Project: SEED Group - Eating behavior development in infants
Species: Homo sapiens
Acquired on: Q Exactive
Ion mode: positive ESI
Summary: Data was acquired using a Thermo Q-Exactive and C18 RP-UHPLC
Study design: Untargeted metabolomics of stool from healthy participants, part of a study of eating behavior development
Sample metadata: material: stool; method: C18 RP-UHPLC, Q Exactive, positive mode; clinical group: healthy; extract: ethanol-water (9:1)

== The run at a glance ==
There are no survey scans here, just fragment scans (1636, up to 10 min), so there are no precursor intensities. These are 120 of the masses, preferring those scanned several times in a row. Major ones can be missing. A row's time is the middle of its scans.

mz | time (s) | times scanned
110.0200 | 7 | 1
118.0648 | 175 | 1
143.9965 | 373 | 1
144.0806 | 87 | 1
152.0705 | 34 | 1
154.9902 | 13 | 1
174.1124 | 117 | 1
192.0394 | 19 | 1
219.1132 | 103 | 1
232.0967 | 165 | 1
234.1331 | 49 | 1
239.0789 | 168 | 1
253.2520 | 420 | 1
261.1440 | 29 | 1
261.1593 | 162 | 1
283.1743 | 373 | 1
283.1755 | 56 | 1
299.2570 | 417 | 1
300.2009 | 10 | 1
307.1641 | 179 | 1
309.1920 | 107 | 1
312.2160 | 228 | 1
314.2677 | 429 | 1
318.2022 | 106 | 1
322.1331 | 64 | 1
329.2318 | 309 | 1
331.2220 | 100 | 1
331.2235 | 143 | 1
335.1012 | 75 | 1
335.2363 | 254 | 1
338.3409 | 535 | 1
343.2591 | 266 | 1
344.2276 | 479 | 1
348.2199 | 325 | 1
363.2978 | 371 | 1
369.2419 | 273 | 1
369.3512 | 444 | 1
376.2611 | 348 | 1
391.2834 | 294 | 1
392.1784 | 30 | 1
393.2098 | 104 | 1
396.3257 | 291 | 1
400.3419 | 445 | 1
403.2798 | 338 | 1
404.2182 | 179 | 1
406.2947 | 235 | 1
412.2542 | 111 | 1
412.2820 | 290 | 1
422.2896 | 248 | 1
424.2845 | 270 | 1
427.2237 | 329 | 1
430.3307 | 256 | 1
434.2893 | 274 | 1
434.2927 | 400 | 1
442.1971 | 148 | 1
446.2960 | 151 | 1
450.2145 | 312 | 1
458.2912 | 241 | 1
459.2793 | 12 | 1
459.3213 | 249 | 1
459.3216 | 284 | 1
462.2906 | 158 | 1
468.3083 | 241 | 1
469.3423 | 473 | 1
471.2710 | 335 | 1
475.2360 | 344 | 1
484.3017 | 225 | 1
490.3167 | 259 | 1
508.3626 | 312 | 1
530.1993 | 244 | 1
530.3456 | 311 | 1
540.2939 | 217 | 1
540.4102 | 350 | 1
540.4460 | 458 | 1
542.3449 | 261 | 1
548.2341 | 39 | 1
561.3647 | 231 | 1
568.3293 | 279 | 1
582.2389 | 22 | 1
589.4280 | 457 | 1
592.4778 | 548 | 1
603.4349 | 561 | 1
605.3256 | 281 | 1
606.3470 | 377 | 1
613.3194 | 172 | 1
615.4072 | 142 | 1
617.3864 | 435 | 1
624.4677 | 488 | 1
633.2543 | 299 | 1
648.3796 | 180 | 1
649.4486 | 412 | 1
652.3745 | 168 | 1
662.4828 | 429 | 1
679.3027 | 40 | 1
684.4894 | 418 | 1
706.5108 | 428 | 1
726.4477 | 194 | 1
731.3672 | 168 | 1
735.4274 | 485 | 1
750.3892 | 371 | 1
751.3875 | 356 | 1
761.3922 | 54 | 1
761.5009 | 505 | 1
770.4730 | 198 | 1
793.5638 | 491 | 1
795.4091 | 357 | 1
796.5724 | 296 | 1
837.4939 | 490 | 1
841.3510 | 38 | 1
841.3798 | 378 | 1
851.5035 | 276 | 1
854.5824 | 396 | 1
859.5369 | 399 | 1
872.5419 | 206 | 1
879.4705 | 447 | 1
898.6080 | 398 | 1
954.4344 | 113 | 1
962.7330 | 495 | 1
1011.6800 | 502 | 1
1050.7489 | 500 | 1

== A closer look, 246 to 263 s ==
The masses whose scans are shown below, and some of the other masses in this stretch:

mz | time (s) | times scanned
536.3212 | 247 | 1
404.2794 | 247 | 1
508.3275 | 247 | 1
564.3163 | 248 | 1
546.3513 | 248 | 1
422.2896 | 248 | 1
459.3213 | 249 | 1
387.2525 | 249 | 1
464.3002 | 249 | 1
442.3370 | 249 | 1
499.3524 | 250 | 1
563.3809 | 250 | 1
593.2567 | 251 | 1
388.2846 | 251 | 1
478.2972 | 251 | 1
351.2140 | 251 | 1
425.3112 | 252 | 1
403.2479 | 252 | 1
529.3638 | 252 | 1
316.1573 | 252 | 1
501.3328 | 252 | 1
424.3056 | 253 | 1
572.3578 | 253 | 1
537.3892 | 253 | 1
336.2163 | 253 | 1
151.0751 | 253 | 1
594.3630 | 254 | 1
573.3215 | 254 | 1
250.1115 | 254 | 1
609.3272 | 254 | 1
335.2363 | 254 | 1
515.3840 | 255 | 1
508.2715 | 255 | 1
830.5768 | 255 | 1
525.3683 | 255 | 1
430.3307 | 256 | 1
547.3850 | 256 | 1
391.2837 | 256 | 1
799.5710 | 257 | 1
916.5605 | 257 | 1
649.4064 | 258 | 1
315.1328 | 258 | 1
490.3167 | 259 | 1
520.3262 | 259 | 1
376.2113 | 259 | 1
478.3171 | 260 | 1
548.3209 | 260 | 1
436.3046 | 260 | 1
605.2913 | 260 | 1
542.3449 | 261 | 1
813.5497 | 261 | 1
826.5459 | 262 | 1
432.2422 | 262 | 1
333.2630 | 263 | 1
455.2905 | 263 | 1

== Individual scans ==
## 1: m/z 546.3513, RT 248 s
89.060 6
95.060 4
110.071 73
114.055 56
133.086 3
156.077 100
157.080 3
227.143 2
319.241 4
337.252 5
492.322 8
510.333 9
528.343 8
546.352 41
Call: C30H48N3O6+; most likely C30H47N3O6 as [M+H]+. No structure assigned. Confidence 0.95. Likely class: Steroids and steroid derivatives.
Fragment ions:
- 546.352 C30H48N3O6+ (precursor)
- 528.343 C30H46N3O5+
- 510.333 C30H44N3O4+
- 492.322 C30H42N3O3+
- 337.252 C24H33O+
- 156.077 C6H10N3O2+
- 114.055 C5H8NO2+
- 110.071 C5H8N3+
Structure candidates for C30H47N3O6 [M+H]+, most likely first:
- His-CA, CC(CCC(=O)NC(Cc1cnc[nH]1)C(=O)O)C1CCC2C3C(O)CC4CC(O)CCC4(C)C3CC(O)C12C 14%
- His-bMCA, CC(CCC(=O)NC(Cc1cnc[nH]1)C(=O)O)C1CCC2C3C(O)C(O)C4CC(O)CCC4(C)C3CCC12C (in silico) 8%
- other 78%

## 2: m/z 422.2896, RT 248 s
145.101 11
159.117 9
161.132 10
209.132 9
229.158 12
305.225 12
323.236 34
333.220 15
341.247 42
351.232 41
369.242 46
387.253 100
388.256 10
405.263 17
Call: [M+NH4]+ of C24H36O5; a weak lead is 3a-7,12-diketo-cholanic-acid, CC(CCC(=O)O)C1CCC2C3C(=O)CC4CC(O)CCC4(C)C3CC(=O)C12C or something close to it. Confidence 0.64. Likely class: Steroids and steroid derivatives.
Fragment ions:
- 405.263 C24H37O5+
- 387.253 C24H35O4+
- 369.242 C24H33O3+
- 351.232 C24H31O2+
- 341.247 C23H33O2+
- 333.220 C24H29O+
- 323.236 C23H31O+
- 305.225 C23H29+
- 229.158 C16H21O+
- 209.132 C16H17+
- 161.132 C12H17+
- 159.117 C12H15+
- 145.101 C11H13+
Structure candidates for C24H36O5 [M+NH4]+, most likely first:
- 3a-7,12-diketo-cholanic-acid, CC(CCC(=O)O)C1CCC2C3C(=O)CC4CC(O)CCC4(C)C3CC(=O)C12C 34%
- 3alpha-Hydroxy-1,7-dioxo-5beta-cholan-24-oic Acid, CC(CCC(=O)O)C1CCC2C3C(=O)CC4CC(O)CC(=O)C4(C)C3CCC12C 5%
- CC(CCC(=O)O)C1CCC2C3CC(=O)C4CC(=O)CCC4(C)C3CC(O)C12C 3%
- other 58%

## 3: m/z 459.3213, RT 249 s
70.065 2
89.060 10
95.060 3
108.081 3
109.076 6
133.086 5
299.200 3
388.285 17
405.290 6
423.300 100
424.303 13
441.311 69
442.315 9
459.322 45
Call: Composition C27H43N2O4+; not identified further. Confidence 0.97.
Fragment ions:
- 459.322 C27H43N2O4+ (precursor)
- 441.311 C27H41N2O3+
- 423.300 C27H39N2O2+
- 405.290 C27H37N2O+
- 388.285 C24H38NO3+
- 109.076 C6H9N2+

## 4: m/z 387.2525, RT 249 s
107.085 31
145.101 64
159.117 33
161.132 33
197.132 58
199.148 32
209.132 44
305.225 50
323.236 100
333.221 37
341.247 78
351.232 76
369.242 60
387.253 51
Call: Comes out with scan 2, and together they fit one molecule, C24H36O5, as [M+NH4]+ there and [M+H-H2O]+ here. The ion is then C24H35O4+.
Fragment ions:
- 387.253 C24H35O4+ (precursor)
- 369.242 C24H33O3+
- 351.232 C24H31O2+
- 341.247 C23H33O2+
- 333.221 C24H29O+
- 323.236 C23H31O+
- 305.225 C23H29+
- 209.132 C16H17+
- 199.148 C15H19+
- 197.132 C15H17+
- 161.132 C12H17+
- 159.117 C12H15+
- 145.101 C11H13+
- 107.085 C8H11+

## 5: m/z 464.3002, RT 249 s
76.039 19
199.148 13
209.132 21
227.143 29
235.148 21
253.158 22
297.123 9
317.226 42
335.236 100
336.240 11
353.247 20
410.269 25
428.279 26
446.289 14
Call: Level 3: related to the [M+H]+ ion of glycocholic acid, CC(CCC(=O)NCC(=O)O)C1CCC2C3C(O)CC4CC(O)CCC4(C)C3CC(O)C12C, with -H2 (-2.0157 Da). That gives C26H41NO6 ([M+H]+). Treat the relationship as a lead only.
Fragment ions:
- 446.289 C26H40NO5+
- 428.279 C26H38NO4+
- 410.269 C26H36NO3+
- 353.247 C24H33O2+
- 335.236 C24H31O+
- 317.226 C24H29+
- 253.158 C18H21O+
- 235.148 C18H19+
- 227.143 C16H19O+
- 209.132 C16H17+
- 199.148 C15H19+
- 76.039 C2H6NO2+

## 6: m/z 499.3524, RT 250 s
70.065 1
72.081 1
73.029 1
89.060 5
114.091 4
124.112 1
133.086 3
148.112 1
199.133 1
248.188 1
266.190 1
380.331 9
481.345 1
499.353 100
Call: Best ion formula, uncertain: C30H47N2O4+. Confidence 0.74.
Fragment ions:
- 499.353 C30H47N2O4+ (precursor)
- 380.331 C27H42N+
- 266.190 C19H24N+
- 248.188 C15H24N2O+•
- 199.133 C11H19O3+
- 148.112 C10H14N+
- 124.112 C8H14N+
- 114.091 C6H12NO+
- 73.029 C3H5O2+
- 72.081 C4H10N+
- 70.065 C4H8N+

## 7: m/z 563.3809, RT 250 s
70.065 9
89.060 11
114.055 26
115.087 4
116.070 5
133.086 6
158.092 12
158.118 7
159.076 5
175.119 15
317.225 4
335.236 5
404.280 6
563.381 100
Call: Best ion formula, uncertain: C30H51N4O6+. Confidence 0.64.
Fragment ions:
- 563.381 C30H51N4O6+ (precursor)
- 404.280 C24H38NO4+
- 175.119 C6H15N4O2+
- 159.076 C6H11N2O3+
- 158.118 C8H16NO2+
- 158.092 C6H12N3O2+
- 116.070 C5H10NO2+
- 115.087 C5H11N2O+
- 114.055 C5H8NO2+
- 70.065 C4H8N+

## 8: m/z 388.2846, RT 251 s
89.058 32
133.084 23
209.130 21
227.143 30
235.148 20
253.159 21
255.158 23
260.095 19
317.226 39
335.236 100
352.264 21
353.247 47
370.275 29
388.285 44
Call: Composition C24H38NO3+; not identified further. Confidence 1.00. Likely class: Steroids and steroid derivatives.
Fragment ions:
- 388.285 C24H38NO3+ (precursor)
- 370.275 C24H36NO2+
- 353.247 C24H33O2+
- 352.264 C24H34NO+
- 335.236 C24H31O+
- 317.226 C24H29+
- 227.143 C16H19O+

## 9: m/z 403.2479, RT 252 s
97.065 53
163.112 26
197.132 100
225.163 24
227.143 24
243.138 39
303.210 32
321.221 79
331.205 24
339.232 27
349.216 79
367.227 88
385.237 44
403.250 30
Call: C24H35O5+; most likely C24H34O5 as [M+H]+. No structure assigned. Confidence 0.87.
Fragment ions:
- 403.250 C24H35O5+ (precursor)
- 385.237 C24H33O4+
- 367.227 C24H31O3+
- 349.216 C24H29O2+
- 339.232 C23H31O2+
- 331.205 C24H27O+
- 321.221 C23H29O+
- 303.210 C23H27+
- 243.138 C16H19O2+
- 227.143 C16H19O+
- 225.163 C17H21+
- 197.132 C15H17+
- 163.112 C11H15O+
- 97.065 C6H9O+
Structure candidates for C24H34O5 [M+H]+, most likely first:
- 7alpha-Hydroxy-3,12-dioxochol-4-en-24-oic Acid, CC(CCC(=O)O)C1CCC2C3C(O)CC4=CC(=O)CCC4(C)C3CC(=O)C12C 10%
- CC12C(=O)CC3C(C(=O)CC4(C)CC(=O)CCC34C)C1CCC2CCCC(=O)O 4%
- 3,12,15-Trioxo-5beta-cholan-24-oic Acid, CC(CCC(=O)O)C1CC(=O)C2C3CCC4CC(=O)CCC4(C)C3CC(=O)C12C 3%
- CC(CCC(=O)O)C1CCC2C3CCC4=C(O)C(=O)CCC4(C)C3CC(=O)C12C 3%
- other 80%

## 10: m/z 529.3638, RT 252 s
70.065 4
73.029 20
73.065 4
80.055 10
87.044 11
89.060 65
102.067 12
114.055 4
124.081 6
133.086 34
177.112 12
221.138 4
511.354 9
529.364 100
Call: Mass differences fit H2O to 511.354. Low-mass fragments fit 114.055 C5H8NO2+, 89.060 C4H9O2+, 87.044 C4H7O2+, 73.065 C4H9O+, 73.029 C3H5O2+, 70.065 C4H8N+. Often a marker: 89.060 (polyethylene glycol unit); isomers are possible. No formula scored well. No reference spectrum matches.

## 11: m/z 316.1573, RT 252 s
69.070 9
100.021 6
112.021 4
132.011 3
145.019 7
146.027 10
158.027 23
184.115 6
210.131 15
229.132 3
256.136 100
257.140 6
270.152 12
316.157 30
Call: Formula only (level 4): C15H25NO4S, [M+H]+.
Fragment ions:
- 316.157 C15H26NO4S+ (precursor)
- 270.152 C14H24NO2S+
- 256.136 C13H22NO2S+
- 210.131 C12H20NS+
- 184.115 C10H18NS+
- 158.027 C6H8NO2S+
- 146.027 C5H8NO2S+
- 100.021 C4H6NS+
- 69.070 C5H9+

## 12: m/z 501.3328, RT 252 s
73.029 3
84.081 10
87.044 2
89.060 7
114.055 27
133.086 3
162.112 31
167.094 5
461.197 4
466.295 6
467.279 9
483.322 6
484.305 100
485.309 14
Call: Best ion formula, uncertain: C29H45N2O5+. Confidence 0.72.
Fragment ions:
- 484.305 C29H42NO5+
- 483.322 C29H43N2O4+
- 466.295 C29H40NO4+
- 162.112 C7H16NO3+
- 114.055 C5H8NO2+
- 84.081 C5H10N+

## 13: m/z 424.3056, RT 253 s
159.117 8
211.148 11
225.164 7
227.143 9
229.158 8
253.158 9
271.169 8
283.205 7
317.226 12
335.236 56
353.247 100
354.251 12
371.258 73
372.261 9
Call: [M+NH4]+ of C24H38O5; probably 3-Dehydrocholic acid, CC(CCC(=O)O)C1CCC2C3C(O)CC4CC(=O)CCC4(C)C3CC(O)C12C or a near isomer. Confidence 0.85. Likely class: Steroids and steroid derivatives.
Fragment ions:
- 371.258 C24H35O3+
- 353.247 C24H33O2+
- 335.236 C24H31O+
- 229.158 C16H21O+
- 227.143 C16H19O+
- 225.164 C17H21+
- 211.148 C16H19+
- 159.117 C12H15+
Structure candidates for C24H38O5 [M+NH4]+, most likely first:
- 3-Dehydrocholic acid, CC(CCC(=O)O)C1CCC2C3C(O)CC4CC(=O)CCC4(C)C3CC(O)C12C 19%
- other 81%

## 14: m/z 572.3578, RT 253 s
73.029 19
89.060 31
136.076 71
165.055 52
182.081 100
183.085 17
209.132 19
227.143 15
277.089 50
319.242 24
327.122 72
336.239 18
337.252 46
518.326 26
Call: [M+H]+ of C33H49NO7; probably Tyr-CA, CC(CCC(=O)NC(Cc1ccc(O)cc1)C(=O)O)C1CCC2C3C(O)CC4CC(O)CCC4(C)C3CC(O)C12C or a near isomer. Confidence 0.83. Likely class: Steroids and steroid derivatives.
Fragment ions:
- 518.326 C33H44NO4+
- 337.252 C24H33O+
- 336.239 C16H34NO6+
- 327.122 C19H19O5+
- 319.242 C24H31+
- 277.089 C21H11N+•
- 227.143 C16H19O+
- 209.132 C16H17+
- 182.081 C9H12NO3+
- 165.055 C9H9O3+
- 136.076 C8H10NO+
- 73.029 C3H5O2+
Structure candidates for C33H49NO7 [M+H]+, most likely first:
- Tyr-CA, CC(CCC(=O)NC(Cc1ccc(O)cc1)C(=O)O)C1CCC2C3C(O)CC4CC(O)CCC4(C)C3CC(O)C12C 25%
- other 75%

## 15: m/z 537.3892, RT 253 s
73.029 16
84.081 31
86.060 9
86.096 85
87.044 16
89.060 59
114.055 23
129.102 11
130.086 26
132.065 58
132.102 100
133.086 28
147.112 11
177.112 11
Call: C30H53N2O6+; most likely C30H52N2O6 as [M+H]+. No structure assigned. Confidence 0.80. Likely class: Steroids and steroid derivatives.
Fragment ions:
- 147.112 C6H15N2O2+
- 132.102 C6H14NO2+
- 132.065 C5H10NO3+
- 130.086 C6H12NO2+
- 129.102 C6H13N2O+
- 114.055 C5H8NO2+
- 87.044 C4H7O2+
- 86.096 C5H12N+
- 86.060 C4H8NO+
- 84.081 C5H10N+
- 73.029 C3H5O2+

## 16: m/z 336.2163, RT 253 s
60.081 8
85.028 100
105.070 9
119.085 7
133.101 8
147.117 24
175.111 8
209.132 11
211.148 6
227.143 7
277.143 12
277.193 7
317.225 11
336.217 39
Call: Composition C19H30NO4+; not identified further. Confidence 1.00. Likely class: Fatty Acyls.
Fragment ions:
- 336.217 C19H30NO4+ (precursor)
- 277.143 C16H21O4+
- 227.143 C16H19O+
- 211.148 C16H19+
- 209.132 C16H17+
- 175.111 C12H15O+
- 147.117 C11H15+
- 119.085 C9H11+
- 105.070 C8H9+
- 85.028 C4H5O2+
- 60.081 C3H10N+

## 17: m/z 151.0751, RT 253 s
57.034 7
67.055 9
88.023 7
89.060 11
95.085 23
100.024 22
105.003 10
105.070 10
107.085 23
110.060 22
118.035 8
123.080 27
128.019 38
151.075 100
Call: Composition C9H11O2+; not identified further.

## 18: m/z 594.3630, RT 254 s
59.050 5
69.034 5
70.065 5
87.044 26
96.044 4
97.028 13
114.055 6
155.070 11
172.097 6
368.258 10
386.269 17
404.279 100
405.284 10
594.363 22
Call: Best ion formula, uncertain: C32H52NO9+. Confidence 0.66.
Fragment ions:
- 594.363 C32H52NO9+ (precursor)
- 404.279 C24H38NO4+
- 386.269 C24H36NO3+
- 368.258 C24H34NO2+
- 172.097 C8H14NO3+
- 155.070 C8H11O3+
- 114.055 C5H8NO2+
- 97.028 C5H5O2+
- 96.044 C5H6NO+
- 87.044 C4H7O2+
- 70.065 C4H8N+
- 69.034 C4H5O+
- 59.050 C3H7O+

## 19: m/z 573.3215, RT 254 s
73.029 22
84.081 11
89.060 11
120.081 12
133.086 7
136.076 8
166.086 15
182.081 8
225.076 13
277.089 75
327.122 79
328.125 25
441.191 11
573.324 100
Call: Low-mass fragments fit 136.076 C8H10NO+, 120.081 C8H10N+, 89.060 C4H9O2+, 84.081 C5H10N+, 73.029 C3H5O2+. No formula scored well. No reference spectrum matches.

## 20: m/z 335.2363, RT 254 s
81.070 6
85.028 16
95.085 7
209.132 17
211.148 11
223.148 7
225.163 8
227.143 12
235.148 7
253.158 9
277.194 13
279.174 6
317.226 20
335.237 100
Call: Best ion formula, uncertain: C24H31O+. Confidence 0.85.
Fragment ions:
- 335.237 C24H31O+ (precursor)
- 317.226 C24H29+
- 279.174 C20H23O+
- 277.194 C21H25+
- 253.158 C18H21O+
- 235.148 C18H19+
- 227.143 C16H19O+
- 225.163 C17H21+
- 223.148 C17H19+
- 211.148 C16H19+
- 209.132 C16H17+
- 95.085 C7H11+
- 81.070 C6H9+

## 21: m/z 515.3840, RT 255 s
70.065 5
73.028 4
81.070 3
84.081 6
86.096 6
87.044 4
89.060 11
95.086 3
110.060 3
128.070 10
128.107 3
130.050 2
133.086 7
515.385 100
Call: Best ion formula, uncertain: C31H51N2O4+. Confidence 0.86.
Fragment ions:
- 515.385 C31H51N2O4+ (precursor)
- 130.050 C5H8NO3+
- 128.107 C7H14NO+
- 128.070 C6H10NO2+
- 110.060 C6H8NO+
- 95.086 C7H11+
- 87.044 C4H7O2+
- 86.096 C5H12N+
- 84.081 C5H10N+
- 81.070 C6H9+
- 73.028 C3H5O2+
- 70.065 C4H8N+

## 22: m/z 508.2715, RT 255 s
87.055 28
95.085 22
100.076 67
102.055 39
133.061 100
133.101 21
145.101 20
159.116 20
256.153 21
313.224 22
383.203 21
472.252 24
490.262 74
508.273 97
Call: Best ion formula, uncertain: C27H42NO6S+. Confidence 0.55.
Fragment ions:
- 508.273 C27H42NO6S+ (precursor)
- 490.262 C27H40NO5S+
- 472.252 C27H38NO4S+
- 383.203 C24H31O2S+
- 256.153 C13H22NO4+
- 159.116 C12H15+
- 145.101 C11H13+
- 102.055 C4H8NO2+
- 100.076 C5H10NO+
- 95.085 C7H11+

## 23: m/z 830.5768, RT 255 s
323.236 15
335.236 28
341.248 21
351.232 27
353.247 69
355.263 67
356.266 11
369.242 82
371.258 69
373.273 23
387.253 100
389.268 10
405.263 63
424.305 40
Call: Elutes with scan 13, and the two masses fit one molecule, C24H38O5, as [M+NH4]+ there and [2M+NH4]+ here. That would make the ion C48H80NO10+.
Fragment ions:
- 424.305 C24H42NO5+
- 405.263 C24H37O5+
- 389.268 C24H37O4+
- 387.253 C24H35O4+
- 373.273 C24H37O3+
- 371.258 C24H35O3+
- 369.242 C24H33O3+
- 355.263 C24H35O2+
- 353.247 C24H33O2+
- 351.232 C24H31O2+
- 341.248 C23H33O2+
- 335.236 C24H31O+
- 323.236 C23H31O+

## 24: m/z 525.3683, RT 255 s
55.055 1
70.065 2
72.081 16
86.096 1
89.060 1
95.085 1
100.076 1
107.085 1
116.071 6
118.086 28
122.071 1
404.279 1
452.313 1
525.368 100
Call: Best ion formula, uncertain: C32H49N2O4+. Confidence 0.76.
Fragment ions:
- 525.368 C32H49N2O4+ (precursor)
- 118.086 C5H12NO2+
- 116.071 C5H10NO2+
- 100.076 C5H10NO+
- 72.081 C4H10N+
- 70.065 C4H8N+

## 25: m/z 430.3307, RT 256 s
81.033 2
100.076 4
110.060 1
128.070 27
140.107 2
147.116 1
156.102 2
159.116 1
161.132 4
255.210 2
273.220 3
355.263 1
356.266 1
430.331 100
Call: C27H44NO3+; most likely C27H43NO3 as [M+H]+. No structure assigned. Confidence 0.93.
Fragment ions:
- 430.331 C27H44NO3+ (precursor)
- 355.263 C24H35O2+
- 273.220 C19H29O+
- 255.210 C19H27+
- 161.132 C12H17+
- 156.102 C8H14NO2+
- 147.116 C11H15+
- 140.107 C8H14NO+
- 128.070 C6H10NO2+
- 110.060 C6H8NO+
- 100.076 C5H10NO+
- 81.033 C5H5O+

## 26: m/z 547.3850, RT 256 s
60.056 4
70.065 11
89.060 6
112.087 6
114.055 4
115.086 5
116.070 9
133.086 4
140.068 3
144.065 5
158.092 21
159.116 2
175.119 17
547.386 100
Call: C30H51N4O5+; most likely C30H50N4O5 as [M+H]+. No structure assigned. Confidence 0.81.
Fragment ions:
- 547.386 C30H51N4O5+ (precursor)
- 175.119 C6H15N4O2+
- 159.116 C12H15+
- 158.092 C6H12N3O2+
- 144.065 C6H10NO3+
- 140.068 C5H8N4O+•
- 116.070 C5H10NO2+
- 115.086 C5H11N2O+
- 114.055 C5H8NO2+
- 112.087 C5H10N3+
- 70.065 C4H8N+

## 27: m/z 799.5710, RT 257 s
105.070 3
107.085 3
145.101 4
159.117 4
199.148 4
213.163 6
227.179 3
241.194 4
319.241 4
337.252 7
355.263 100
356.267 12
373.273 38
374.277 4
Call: Best ion formula, uncertain: C48H79O9+. This ion alone may not settle the call. Confidence 0.68.
Fragment ions:
- 373.273 C24H37O3+
- 355.263 C24H35O2+
- 337.252 C24H33O+
- 213.163 C16H21+
- 159.117 C12H15+

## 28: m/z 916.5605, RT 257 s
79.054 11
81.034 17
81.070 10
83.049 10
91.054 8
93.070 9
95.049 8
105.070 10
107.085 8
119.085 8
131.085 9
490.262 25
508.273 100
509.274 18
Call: Best ion formula, uncertain: C47H82NO16+.

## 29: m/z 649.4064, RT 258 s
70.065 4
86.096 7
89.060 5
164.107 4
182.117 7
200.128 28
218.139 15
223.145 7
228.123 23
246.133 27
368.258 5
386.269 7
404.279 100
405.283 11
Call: Best ion formula, uncertain: C35H57N2O9+. Confidence 0.51.
Fragment ions:
- 404.279 C24H38NO4+
- 386.269 C24H36NO3+
- 368.258 C24H34NO2+
- 246.133 C11H20NO5+
- 228.123 C11H18NO4+
- 223.145 C12H19N2O2+
- 218.139 C10H20NO4+
- 200.128 C10H18NO3+
- 182.117 C10H16NO2+
- 164.107 C10H14NO+
- 86.096 C5H12N+
- 70.065 C4H8N+

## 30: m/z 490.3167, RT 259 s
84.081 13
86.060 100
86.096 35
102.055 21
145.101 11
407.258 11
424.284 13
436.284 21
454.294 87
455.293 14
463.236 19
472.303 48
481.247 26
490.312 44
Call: Best ion formula, uncertain: C28H44NO6+. Confidence 0.88.
Fragment ions:
- 490.312 C28H44NO6+ (precursor)
- 454.294 C28H40NO4+
- 436.284 C28H38NO3+
- 424.284 C27H38NO3+
- 407.258 C27H35O3+
- 145.101 C11H13+
- 102.055 C4H8NO2+
- 86.096 C5H12N+
- 86.060 C4H8NO+
- 84.081 C5H10N+

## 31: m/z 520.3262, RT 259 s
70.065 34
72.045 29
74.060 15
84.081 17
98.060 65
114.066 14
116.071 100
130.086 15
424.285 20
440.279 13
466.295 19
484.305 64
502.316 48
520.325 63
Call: C29H46NO7+; most likely C29H45NO7 as [M+H]+. No structure assigned. Confidence 0.82.
Fragment ions:
- 520.325 C29H46NO7+ (precursor)
- 502.316 C29H44NO6+
- 484.305 C29H42NO5+
- 466.295 C29H40NO4+
- 440.279 C27H38NO4+
- 424.285 C27H38NO3+
- 130.086 C6H12NO2+
- 116.071 C5H10NO2+
- 98.060 C5H8NO+
- 84.081 C5H10N+
- 74.060 C3H8NO+
- 72.045 C3H6NO+
- 70.065 C4H8N+

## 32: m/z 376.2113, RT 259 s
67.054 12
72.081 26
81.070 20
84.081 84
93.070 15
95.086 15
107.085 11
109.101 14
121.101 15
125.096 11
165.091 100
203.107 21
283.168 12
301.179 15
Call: Mass differences fit C2H5NO2 to 301.179. Formula candidates: C21H30NO5+ 0.83. Assuming C21H30NO5+: fragment formulas: 301.179 C19H25O3+, 283.168 C19H23O2+, 203.107 C13H15O2+, 165.091 C10H13O2+, 125.096 C8H13O+, 121.101 C9H13+, 109.101 C8H13+, 107.085 C8H11+, 95.086 C7H11+, 93.070 C7H9+, 81.070 C6H9+, 67.054 C5H7+. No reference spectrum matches.

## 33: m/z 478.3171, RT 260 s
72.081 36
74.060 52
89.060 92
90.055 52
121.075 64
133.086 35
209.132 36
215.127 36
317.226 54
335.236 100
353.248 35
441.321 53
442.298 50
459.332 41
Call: C27H44NO6+; most likely C27H43NO6 as [M+H]+. No structure assigned. Confidence 0.94. Likely class: Steroids and steroid derivatives.
Fragment ions:
- 353.248 C24H33O2+
- 335.236 C24H31O+
- 317.226 C24H29+
- 215.127 C11H19O4+
- 209.132 C16H17+
- 90.055 C3H8NO2+
- 74.060 C3H8NO+
- 72.081 C4H10N+

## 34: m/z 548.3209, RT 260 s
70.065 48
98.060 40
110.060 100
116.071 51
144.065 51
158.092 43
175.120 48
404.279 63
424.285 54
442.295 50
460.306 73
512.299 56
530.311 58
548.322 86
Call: Best ion formula, uncertain: C30H46NO8+. Confidence 0.80.
Fragment ions:
- 548.322 C30H46NO8+ (precursor)
- 530.311 C30H44NO7+
- 512.299 C30H42NO6+
- 460.306 C27H42NO5+
- 442.295 C27H40NO4+
- 424.285 C27H38NO3+
- 404.279 C24H38NO4+
- 144.065 C6H10NO3+
- 116.071 C5H10NO2+
- 110.060 C6H8NO+
- 98.060 C5H8NO+
- 70.065 C4H8N+

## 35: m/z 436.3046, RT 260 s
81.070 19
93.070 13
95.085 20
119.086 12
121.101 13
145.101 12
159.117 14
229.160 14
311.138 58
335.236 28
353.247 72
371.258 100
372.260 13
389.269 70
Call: Best ion formula, uncertain: C25H42NO5+. This ion alone may not settle the call. Confidence 0.56.
Fragment ions:
- 389.269 C24H37O4+
- 371.258 C24H35O3+
- 353.247 C24H33O2+
- 335.236 C24H31O+
- 159.117 C12H15+
- 145.101 C11H13+
- 121.101 C9H13+
- 119.086 C9H11+
- 95.085 C7H11+
- 93.070 C7H9+
- 81.070 C6H9+

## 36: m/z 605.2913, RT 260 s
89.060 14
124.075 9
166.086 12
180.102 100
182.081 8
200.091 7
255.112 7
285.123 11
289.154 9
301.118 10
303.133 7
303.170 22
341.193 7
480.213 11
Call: Low-mass fragments fit 89.060 C4H9O2+. No formula scored well. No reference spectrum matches.

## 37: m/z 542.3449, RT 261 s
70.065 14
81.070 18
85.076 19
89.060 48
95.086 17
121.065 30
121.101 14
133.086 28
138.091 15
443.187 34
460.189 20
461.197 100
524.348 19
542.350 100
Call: Low-mass fragments fit 138.091 C8H12NO+, 121.101 C9H13+, 121.065 C8H9O+, 95.086 C7H11+, 89.060 C4H9O2+, 85.076 C4H9N2+, 81.070 C6H9+, 70.065 C4H8N+. Often a marker: 89.060 (polyethylene glycol unit); isomers are possible. No formula scored well. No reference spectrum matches.

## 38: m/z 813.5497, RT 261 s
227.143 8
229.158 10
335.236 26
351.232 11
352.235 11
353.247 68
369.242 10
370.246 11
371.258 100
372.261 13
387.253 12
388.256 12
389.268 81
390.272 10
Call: Composition C48H77O10+; not identified further. Confidence 1.00.
Fragment ions:
- 389.268 C24H37O4+
- 387.253 C24H35O4+
- 371.258 C24H35O3+
- 369.242 C24H33O3+
- 353.247 C24H33O2+
- 351.232 C24H31O2+
- 335.236 C24H31O+
- 229.158 C16H21O+
- 227.143 C16H19O+

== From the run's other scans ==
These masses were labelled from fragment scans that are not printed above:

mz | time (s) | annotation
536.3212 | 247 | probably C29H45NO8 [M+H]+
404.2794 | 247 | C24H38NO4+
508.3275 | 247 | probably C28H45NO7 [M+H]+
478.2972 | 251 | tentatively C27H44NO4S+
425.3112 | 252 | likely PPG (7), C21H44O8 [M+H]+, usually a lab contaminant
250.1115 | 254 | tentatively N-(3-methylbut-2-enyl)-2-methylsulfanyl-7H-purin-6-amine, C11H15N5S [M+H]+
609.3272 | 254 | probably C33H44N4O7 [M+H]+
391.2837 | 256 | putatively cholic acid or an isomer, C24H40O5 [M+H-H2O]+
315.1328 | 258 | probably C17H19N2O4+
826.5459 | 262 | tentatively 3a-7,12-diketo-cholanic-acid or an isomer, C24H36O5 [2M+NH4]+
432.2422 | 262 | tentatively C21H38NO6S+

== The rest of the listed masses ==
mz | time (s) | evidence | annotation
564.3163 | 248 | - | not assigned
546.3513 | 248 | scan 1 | probably C30H47N3O6 [M+H]+
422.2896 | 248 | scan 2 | tentatively 3a-7,12-diketo-cholanic-acid or an isomer, C24H36O5 [M+NH4]+
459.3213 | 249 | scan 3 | C27H43N2O4+
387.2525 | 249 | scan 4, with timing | probably [M+H-H2O]+ of the molecule that gives 422.2896 (tentatively 3a-7,12-diketo-cholanic-acid or an isomer)
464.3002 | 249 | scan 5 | probably C26H41NO6 [M+H]+
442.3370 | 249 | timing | probably [M+NH4]+ of the molecule that gives 425.3112 (likely PPG (7)), usually a lab contaminant
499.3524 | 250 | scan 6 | tentatively C30H47N2O4+
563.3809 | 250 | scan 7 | tentatively C30H51N4O6+
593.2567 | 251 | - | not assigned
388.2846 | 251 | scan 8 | C24H38NO3+
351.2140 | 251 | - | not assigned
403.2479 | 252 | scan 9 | probably C24H34O5 [M+H]+
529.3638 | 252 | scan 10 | not assigned
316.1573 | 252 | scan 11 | probably C15H25NO4S [M+H]+
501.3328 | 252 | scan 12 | tentatively C29H45N2O5+
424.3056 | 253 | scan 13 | likely 3-Dehydrocholic acid or an isomer, C24H38O5 [M+NH4]+
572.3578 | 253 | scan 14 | likely Tyr-CA or an isomer, C33H49NO7 [M+H]+
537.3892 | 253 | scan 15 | probably C30H52N2O6 [M+H]+
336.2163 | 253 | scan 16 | C19H30NO4+
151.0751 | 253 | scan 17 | probably C9H11O2+
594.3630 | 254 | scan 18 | tentatively C32H52NO9+
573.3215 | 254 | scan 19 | not assigned
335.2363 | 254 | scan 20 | tentatively C24H31O+
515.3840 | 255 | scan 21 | tentatively C31H51N2O4+
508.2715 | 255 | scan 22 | tentatively C27H42NO6S+
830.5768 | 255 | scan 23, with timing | probably [2M+NH4]+ of the molecule that gives 424.3056 (likely 3-Dehydrocholic acid or an isomer)
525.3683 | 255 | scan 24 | tentatively C32H49N2O4+
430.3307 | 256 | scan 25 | probably C27H43NO3 [M+H]+
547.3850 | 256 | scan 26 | probably C30H50N4O5 [M+H]+
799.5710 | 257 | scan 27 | tentatively C48H79O9+
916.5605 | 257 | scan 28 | tentatively C47H82NO16+
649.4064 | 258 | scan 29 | tentatively C35H57N2O9+
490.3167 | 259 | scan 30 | tentatively C28H44NO6+
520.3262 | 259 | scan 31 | probably C29H45NO7 [M+H]+
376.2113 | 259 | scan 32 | not assigned
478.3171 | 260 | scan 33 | probably C27H43NO6 [M+H]+
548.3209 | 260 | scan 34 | tentatively C30H46NO8+
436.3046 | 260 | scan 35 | tentatively C25H42NO5+
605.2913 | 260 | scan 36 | not assigned
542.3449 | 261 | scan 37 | not assigned
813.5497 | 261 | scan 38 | C48H77O10+
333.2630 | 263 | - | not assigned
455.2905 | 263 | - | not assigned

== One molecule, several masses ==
- At 248 s, 2 masses probably come from one molecule, tentatively 3a-7,12-diketo-cholanic-acid or an isomer (C24H36O5): 422.2896 [M+NH4]+ and 387.2525 [M+H-H2O]+.
- At 252 s, 2 masses probably come from one molecule, likely PPG (7) (C21H44O8), usually a lab contaminant: 425.3112 [M+H]+ and 442.3370 [M+NH4]+.
- At 253 s, 2 masses probably come from one molecule, likely 3-Dehydrocholic acid or an isomer (C24H38O5): 424.3056 [M+NH4]+ and 830.5768 [2M+NH4]+.